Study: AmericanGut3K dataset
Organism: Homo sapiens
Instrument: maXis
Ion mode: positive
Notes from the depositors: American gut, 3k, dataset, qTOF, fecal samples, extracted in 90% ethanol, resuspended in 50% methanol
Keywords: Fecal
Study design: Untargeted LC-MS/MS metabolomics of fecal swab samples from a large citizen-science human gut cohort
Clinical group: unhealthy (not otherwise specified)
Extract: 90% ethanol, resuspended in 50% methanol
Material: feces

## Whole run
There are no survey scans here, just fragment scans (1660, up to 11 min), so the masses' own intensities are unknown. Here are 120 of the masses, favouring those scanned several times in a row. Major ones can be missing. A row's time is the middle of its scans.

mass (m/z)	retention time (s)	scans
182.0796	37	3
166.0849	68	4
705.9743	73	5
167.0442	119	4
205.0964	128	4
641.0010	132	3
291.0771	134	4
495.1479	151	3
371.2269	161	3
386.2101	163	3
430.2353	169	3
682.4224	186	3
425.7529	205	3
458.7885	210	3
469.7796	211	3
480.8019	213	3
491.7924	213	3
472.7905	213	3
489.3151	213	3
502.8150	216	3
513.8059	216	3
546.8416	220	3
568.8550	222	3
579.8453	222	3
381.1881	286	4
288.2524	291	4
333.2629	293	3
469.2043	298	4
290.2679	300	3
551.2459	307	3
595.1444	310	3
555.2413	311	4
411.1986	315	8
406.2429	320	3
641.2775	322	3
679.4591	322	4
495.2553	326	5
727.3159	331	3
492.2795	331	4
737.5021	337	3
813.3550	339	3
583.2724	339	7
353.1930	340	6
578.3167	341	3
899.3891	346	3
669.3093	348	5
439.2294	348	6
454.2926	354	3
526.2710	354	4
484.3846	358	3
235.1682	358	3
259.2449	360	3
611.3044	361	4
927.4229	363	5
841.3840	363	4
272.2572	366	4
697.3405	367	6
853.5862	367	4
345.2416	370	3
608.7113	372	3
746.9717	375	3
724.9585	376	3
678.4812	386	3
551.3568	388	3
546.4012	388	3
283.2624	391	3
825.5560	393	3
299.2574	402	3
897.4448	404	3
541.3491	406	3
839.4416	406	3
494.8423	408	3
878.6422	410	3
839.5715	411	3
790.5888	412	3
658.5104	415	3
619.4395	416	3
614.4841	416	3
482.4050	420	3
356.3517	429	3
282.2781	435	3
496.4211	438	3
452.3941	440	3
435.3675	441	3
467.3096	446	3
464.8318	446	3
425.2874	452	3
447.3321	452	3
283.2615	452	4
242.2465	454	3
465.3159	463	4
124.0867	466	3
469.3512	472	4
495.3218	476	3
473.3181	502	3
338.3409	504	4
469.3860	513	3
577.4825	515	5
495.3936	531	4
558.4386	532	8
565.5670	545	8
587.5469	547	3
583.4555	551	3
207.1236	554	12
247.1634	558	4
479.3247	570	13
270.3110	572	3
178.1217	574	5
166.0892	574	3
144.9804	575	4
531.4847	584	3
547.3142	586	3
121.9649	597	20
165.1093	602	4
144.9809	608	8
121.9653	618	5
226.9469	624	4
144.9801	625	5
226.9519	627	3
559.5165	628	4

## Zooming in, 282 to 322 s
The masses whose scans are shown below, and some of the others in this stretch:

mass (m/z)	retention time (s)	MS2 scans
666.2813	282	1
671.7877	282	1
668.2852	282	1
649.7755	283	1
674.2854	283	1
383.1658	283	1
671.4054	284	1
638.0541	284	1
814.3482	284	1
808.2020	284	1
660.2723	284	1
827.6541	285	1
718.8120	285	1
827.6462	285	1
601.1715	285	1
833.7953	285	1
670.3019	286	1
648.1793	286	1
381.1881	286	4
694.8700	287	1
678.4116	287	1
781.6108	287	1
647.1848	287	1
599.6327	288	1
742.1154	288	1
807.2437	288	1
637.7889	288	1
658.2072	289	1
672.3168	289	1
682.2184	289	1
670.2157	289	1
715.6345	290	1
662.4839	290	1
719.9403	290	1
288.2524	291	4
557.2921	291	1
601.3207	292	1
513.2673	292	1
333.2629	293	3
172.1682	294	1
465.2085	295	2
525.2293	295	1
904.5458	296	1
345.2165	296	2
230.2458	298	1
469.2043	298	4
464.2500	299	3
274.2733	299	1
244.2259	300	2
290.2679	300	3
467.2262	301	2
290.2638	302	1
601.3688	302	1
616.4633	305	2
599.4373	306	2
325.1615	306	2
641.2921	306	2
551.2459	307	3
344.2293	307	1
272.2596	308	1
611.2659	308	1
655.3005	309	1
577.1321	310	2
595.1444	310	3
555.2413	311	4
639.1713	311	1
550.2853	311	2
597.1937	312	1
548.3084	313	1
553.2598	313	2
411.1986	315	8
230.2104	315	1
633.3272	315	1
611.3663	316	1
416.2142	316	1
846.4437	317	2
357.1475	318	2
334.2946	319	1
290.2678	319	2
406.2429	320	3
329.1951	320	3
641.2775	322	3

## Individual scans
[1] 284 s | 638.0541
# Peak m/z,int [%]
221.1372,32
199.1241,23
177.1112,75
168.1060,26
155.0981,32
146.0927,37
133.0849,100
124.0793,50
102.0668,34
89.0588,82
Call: Small ions: 89.0588 C4H9O2+.

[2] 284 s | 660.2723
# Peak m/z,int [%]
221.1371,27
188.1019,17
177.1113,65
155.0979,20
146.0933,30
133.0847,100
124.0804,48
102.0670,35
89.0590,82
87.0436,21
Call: Small ions: 89.0590 C4H9O2+, 87.0436 C4H7O2+.

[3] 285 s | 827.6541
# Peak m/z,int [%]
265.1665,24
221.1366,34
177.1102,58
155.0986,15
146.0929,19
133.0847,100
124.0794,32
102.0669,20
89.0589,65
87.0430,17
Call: Small ions: 89.0589 C4H9O2+, 87.0430 C4H7O2+.

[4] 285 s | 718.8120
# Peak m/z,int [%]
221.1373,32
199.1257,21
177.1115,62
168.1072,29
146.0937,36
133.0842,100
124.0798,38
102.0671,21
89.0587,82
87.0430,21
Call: Small ions: 89.0587 C4H9O2+, 87.0430 C4H7O2+.

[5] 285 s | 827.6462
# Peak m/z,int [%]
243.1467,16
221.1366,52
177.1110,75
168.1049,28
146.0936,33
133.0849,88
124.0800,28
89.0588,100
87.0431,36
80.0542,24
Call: Best ion formula, uncertain: C44H91O13+. Likely class: Organooxygen compounds.
Peak formulas, by exact mass: 87.0431 C4H7O2+

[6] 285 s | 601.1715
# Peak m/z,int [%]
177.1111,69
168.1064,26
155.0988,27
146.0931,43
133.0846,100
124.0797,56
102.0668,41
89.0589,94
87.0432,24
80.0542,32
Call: Small ions: 89.0589 C4H9O2+, 87.0432 C4H7O2+.

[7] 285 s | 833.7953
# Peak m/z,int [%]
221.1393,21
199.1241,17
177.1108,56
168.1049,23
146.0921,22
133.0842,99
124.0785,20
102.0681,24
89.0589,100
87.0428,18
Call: Small ions: 89.0589 C4H9O2+.

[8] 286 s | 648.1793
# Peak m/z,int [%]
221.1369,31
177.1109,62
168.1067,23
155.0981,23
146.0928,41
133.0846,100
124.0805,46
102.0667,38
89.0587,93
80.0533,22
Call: Small ions: 89.0587 C4H9O2+.

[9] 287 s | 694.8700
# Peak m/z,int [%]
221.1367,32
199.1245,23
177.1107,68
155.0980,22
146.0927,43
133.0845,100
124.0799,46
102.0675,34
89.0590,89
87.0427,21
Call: Small ions: 89.0590 C4H9O2+.

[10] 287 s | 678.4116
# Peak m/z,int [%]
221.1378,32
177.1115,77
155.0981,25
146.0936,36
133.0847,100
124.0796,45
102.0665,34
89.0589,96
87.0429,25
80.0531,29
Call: Small ions: 89.0589 C4H9O2+, 87.0429 C4H7O2+.

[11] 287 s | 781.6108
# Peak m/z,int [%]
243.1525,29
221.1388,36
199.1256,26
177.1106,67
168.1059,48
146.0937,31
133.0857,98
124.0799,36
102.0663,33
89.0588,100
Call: Small ions: 89.0588 C4H9O2+.

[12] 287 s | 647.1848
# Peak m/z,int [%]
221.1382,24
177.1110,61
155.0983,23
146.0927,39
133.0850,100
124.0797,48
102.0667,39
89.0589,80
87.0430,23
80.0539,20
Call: Small ions: 89.0589 C4H9O2+, 87.0430 C4H7O2+.

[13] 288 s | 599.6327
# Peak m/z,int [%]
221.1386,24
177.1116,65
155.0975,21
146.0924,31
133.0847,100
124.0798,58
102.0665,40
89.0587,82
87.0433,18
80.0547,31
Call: Small ions: 89.0587 C4H9O2+, 87.0433 C4H7O2+.

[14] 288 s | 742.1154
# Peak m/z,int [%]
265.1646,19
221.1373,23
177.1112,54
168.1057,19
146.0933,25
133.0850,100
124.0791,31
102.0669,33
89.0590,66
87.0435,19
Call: Small ions: 89.0590 C4H9O2+, 87.0435 C4H7O2+.

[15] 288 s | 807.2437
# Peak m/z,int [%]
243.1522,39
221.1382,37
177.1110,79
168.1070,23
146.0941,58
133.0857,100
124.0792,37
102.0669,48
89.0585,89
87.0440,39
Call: Small ions: 89.0585 C4H9O2+, 87.0440 C4H7O2+.

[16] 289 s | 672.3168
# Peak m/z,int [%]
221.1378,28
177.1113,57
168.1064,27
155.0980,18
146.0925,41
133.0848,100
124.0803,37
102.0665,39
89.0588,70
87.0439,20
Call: Small ions: 89.0588 C4H9O2+, 87.0439 C4H7O2+.

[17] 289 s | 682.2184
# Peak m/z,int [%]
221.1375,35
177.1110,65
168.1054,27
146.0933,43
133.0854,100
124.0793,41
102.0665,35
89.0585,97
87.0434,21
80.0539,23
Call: Small ions: 89.0585 C4H9O2+, 87.0434 C4H7O2+.

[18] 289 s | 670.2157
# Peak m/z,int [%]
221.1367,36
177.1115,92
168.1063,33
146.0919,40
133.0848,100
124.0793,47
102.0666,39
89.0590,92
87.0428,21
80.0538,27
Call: Small ions: 89.0590 C4H9O2+, 87.0428 C4H7O2+.

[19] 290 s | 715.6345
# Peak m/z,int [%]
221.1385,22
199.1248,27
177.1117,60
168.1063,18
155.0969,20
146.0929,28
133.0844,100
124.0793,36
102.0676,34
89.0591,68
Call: Small ions: 89.0591 C4H9O2+.

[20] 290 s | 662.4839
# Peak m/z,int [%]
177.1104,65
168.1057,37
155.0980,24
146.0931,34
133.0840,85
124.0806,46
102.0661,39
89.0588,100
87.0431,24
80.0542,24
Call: Small ions: 89.0588 C4H9O2+, 87.0431 C4H7O2+.

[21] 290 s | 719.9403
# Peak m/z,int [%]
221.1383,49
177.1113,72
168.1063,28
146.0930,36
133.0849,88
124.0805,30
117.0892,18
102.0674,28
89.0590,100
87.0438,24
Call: Small ions: 89.0590 C4H9O2+, 87.0438 C4H7O2+.

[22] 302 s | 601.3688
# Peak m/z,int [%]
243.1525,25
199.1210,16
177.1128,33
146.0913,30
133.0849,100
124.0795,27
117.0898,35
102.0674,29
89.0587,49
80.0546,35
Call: Small ions: 146.0913 C5H12N3O2+, 89.0587 C4H9O2+.

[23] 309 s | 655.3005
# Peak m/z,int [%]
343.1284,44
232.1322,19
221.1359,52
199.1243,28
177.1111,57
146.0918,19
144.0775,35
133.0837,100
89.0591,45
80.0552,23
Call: Small ions: 146.0918 C5H12N3O2+, 89.0591 C4H9O2+.

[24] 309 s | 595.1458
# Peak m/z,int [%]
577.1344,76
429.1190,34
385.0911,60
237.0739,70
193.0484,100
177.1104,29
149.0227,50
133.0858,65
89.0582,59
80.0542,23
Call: [M+H]+ of C30H26O13; a weak lead is O=C(O)c1ccc(C(=O)OCCOC(=O)c2ccc(C(=O)OCCOC(=O)c3ccc(C(=O)OCCO)cc3)cc2)cc1 or something close to it. Likely class: Carboxylic acids and derivatives.
Peak formulas, by exact mass: 577.1344 C30H25O12+ (loss of H2O) | 429.1190 C22H21O9+ | 385.0911 C20H17O8+ | 237.0739 C12H13O5+ | 193.0484 C10H9O4+ | 149.0227 C8H5O3+
Ranked candidates for C30H26O13 [M+H]+: O=C(O)c1ccc(C(=O)OCCOC(=O)c2ccc(C(=O)OCCOC(=O)c3ccc(C(=O)OCCO)cc3)cc2)cc1 (0.32) | something else (0.68)

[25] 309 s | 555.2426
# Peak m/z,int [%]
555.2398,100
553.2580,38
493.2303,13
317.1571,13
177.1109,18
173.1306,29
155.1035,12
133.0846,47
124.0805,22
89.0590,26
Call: Best ion formula, uncertain: C25H40NaO12+. This scan alone may not settle the call.

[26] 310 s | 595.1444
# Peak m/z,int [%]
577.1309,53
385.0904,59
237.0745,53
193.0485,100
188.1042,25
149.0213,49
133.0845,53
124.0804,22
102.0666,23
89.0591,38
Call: [M+H]+ of C30H26O13; a weak lead is O=C(O)c1ccc(C(=O)OCCOC(=O)c2ccc(C(=O)OCCOC(=O)c3ccc(C(=O)OCCO)cc3)cc2)cc1 or something close to it. Likely class: Carboxylic acids and derivatives.
Peak formulas, by exact mass: 577.1309 C30H25O12+ (loss of H2O) | 385.0904 C20H17O8+ | 237.0745 C12H13O5+ | 193.0485 C10H9O4+ | 89.0591 C4H9O2+
Ranked candidates for C30H26O13 [M+H]+: O=C(O)c1ccc(C(=O)OCCOC(=O)c2ccc(C(=O)OCCOC(=O)c3ccc(C(=O)OCCO)cc3)cc2)cc1 (0.33) | something else (0.67)

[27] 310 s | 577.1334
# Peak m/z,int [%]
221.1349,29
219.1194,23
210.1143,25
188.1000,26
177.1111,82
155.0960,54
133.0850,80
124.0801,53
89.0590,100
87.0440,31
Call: Elutes with scan 24, and the two masses fit one molecule, C30H26O13, as [M+H]+ there and [M+H-H2O]+ here. The ion is then C30H25O12+.

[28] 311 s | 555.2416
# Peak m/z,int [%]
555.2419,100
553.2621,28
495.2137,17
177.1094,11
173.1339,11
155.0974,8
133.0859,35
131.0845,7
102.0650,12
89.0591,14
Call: Best ion formula, uncertain: C25H40NaO12+. This scan alone may not settle the call.

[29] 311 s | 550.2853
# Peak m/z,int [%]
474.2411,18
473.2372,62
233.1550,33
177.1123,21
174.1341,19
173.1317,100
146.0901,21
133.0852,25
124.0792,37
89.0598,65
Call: Best ion formula, uncertain: C25H44NO12+.
Peak formulas, by exact mass: 473.2372 C23H37O10+ (loss of C2H7NO2) | 173.1317 C13H17+ | 89.0598 C4H9O2+

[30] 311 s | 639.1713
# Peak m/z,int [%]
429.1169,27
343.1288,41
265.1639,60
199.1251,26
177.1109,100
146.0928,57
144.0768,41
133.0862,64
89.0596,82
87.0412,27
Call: The ion is C32H31O14+. This scan alone may not settle the call.

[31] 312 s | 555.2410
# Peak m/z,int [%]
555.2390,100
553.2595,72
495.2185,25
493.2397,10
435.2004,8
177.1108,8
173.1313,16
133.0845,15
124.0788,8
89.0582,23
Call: Best ion formula, uncertain: C25H40NaO12+. This scan alone may not settle the call.

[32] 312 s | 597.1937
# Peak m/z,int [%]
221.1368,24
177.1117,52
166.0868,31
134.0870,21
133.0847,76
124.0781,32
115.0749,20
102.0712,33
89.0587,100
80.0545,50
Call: Small ions: 166.0868 C9H12NO2+, 89.0587 C4H9O2+.

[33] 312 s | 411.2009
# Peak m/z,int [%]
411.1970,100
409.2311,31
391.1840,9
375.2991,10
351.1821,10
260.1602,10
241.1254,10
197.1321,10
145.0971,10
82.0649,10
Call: Best ion formula, uncertain: C19H32NaO8+. This scan alone may not settle the call.

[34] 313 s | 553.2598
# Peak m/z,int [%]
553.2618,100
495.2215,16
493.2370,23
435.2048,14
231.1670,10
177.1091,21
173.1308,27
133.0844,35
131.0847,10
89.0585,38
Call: Best ion formula, uncertain: C26H42NaO11+. This scan alone may not settle the call.

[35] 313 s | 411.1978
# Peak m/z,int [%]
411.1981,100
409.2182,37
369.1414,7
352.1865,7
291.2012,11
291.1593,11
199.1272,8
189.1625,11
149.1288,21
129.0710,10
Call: Best ion formula, uncertain: C19H32NaO8+. This scan alone may not settle the call.

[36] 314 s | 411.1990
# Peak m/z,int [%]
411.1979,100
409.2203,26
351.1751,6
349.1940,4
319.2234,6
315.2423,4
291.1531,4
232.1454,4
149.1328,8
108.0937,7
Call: Best ion formula, uncertain: C19H32NaO8+.

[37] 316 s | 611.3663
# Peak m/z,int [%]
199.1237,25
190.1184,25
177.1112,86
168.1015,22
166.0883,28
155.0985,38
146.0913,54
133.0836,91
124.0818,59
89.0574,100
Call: Small ions: 146.0913 C5H12N3O2+.

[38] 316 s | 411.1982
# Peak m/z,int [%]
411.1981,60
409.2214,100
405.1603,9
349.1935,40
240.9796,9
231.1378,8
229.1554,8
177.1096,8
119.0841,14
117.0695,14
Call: Best ion formula, uncertain: C19H32NaO8+. This scan alone may not settle the call. Much of the strong signal is not assigned to this ion.

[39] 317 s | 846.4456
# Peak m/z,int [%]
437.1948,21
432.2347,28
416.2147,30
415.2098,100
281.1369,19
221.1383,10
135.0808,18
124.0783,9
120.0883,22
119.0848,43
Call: Best ion formula, uncertain: C48H64NO12+. This ion alone may not settle the call.
Peak formulas, by exact mass: 437.1948 C26H29O6+ | 415.2098 C24H31O6+ | 281.1369 C15H21O5+ | 135.0808 C9H11O+ | 119.0848 C9H11+

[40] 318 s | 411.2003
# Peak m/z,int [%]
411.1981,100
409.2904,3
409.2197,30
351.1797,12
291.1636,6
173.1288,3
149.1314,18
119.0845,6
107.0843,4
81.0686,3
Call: Ion C19H32NaO8+, likely [M+Na]+ of C19H32O8; structure open. Likely class: Carboxylic acids and derivatives. This scan alone may not settle the call.
Peak formulas, by exact mass: 411.1981 C19H32NaO8+ (precursor) | 351.1797 C19H27O6+ | 149.1314 C11H17+ | 119.0845 C9H11+ | 107.0843 C8H11+

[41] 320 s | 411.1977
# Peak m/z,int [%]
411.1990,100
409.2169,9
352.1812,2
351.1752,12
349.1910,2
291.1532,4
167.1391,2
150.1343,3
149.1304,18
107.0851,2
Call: Best ion formula, uncertain: C19H32NaO8+. This scan alone may not settle the call.
Peak formulas, by exact mass: 411.1990 C19H32NaO8+ (precursor) | 351.1752 C17H28NaO6+ (loss of C2H4O2) | 107.0851 C8H11+

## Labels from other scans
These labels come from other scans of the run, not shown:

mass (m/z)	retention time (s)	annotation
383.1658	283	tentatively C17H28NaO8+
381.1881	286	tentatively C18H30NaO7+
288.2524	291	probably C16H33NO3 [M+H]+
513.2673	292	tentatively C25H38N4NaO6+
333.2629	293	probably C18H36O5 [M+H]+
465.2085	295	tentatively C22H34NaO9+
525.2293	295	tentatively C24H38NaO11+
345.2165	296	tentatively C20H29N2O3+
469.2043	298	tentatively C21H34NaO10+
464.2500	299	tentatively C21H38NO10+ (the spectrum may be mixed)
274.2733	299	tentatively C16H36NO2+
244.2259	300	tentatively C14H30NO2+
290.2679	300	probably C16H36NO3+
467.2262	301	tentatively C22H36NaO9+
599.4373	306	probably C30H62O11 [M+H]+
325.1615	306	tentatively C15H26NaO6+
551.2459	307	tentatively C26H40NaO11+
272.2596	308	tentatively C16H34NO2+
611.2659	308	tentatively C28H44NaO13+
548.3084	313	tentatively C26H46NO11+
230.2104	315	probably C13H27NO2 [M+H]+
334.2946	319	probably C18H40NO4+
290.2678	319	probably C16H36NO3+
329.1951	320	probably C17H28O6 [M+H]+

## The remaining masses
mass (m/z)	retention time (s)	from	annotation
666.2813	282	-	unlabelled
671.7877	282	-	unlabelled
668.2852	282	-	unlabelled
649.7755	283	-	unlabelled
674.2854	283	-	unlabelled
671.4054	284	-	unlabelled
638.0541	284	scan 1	unlabelled
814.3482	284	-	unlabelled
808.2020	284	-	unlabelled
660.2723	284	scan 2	unlabelled
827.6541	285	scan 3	unlabelled
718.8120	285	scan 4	unlabelled
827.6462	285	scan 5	tentatively C44H91O13+
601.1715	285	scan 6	unlabelled
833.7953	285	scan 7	unlabelled
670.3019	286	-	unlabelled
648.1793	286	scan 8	unlabelled
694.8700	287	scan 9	unlabelled
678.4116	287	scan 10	unlabelled
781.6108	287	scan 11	unlabelled
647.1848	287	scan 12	unlabelled
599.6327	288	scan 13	unlabelled
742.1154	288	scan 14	unlabelled
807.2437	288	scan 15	unlabelled
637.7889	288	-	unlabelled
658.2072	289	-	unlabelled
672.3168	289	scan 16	unlabelled
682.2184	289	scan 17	unlabelled
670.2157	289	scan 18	unlabelled
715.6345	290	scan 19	unlabelled
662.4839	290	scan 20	unlabelled
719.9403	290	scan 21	unlabelled
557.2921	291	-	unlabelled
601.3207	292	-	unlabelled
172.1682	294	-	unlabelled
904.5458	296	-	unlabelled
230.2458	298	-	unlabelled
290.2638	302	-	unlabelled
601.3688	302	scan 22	unlabelled
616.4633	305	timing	probably [M+NH4]+ of the molecule that gives 599.4373 (C30H62O11)
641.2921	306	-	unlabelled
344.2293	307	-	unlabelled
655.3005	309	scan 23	unlabelled
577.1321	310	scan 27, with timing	probably [M+H-H2O]+ of the molecule that gives 595.1444 (C30H26O13), usually a lab contaminant
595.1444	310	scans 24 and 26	tentatively O=C(O)c1ccc(C(=O)OCCOC(=O)c2ccc(C(=O)OCCOC(=O)c3ccc(C(=O)OCCO)cc3)cc2)cc1 or an isomer, C30H26O13 [M+H]+, usually a lab contaminant
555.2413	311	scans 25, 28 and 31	tentatively C25H40NaO12+
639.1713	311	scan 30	probably C32H31O14+
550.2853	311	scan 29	tentatively C25H44NO12+
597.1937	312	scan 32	unlabelled
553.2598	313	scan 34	tentatively C26H42NaO11+
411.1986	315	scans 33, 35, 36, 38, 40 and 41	probably C19H32O8 [M+Na]+
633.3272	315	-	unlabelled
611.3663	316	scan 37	unlabelled
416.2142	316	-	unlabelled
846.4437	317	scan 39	tentatively C48H64NO12+
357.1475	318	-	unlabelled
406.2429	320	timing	probably [M+NH4]+ of the molecule that gives 411.1986 (C19H32O8)
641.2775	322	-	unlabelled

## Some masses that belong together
- At 306 s, 2 masses probably come from one molecule, C30H62O11: 599.4373 [M+H]+ and 616.4633 [M+NH4]+.
- At 310 s, 2 masses probably come from one molecule, tentatively O=C(O)c1ccc(C(=O)OCCOC(=O)c2ccc(C(=O)OCCOC(=O)c3ccc(C(=O)OCCO)cc3)cc2)cc1 or an isomer (C30H26O13), usually a lab contaminant: 595.1444 [M+H]+ and 577.1321 [M+H-H2O]+.
- At 315 s, 2 masses probably come from one molecule, C19H32O8: 411.1986 [M+Na]+ and 406.2429 [M+NH4]+.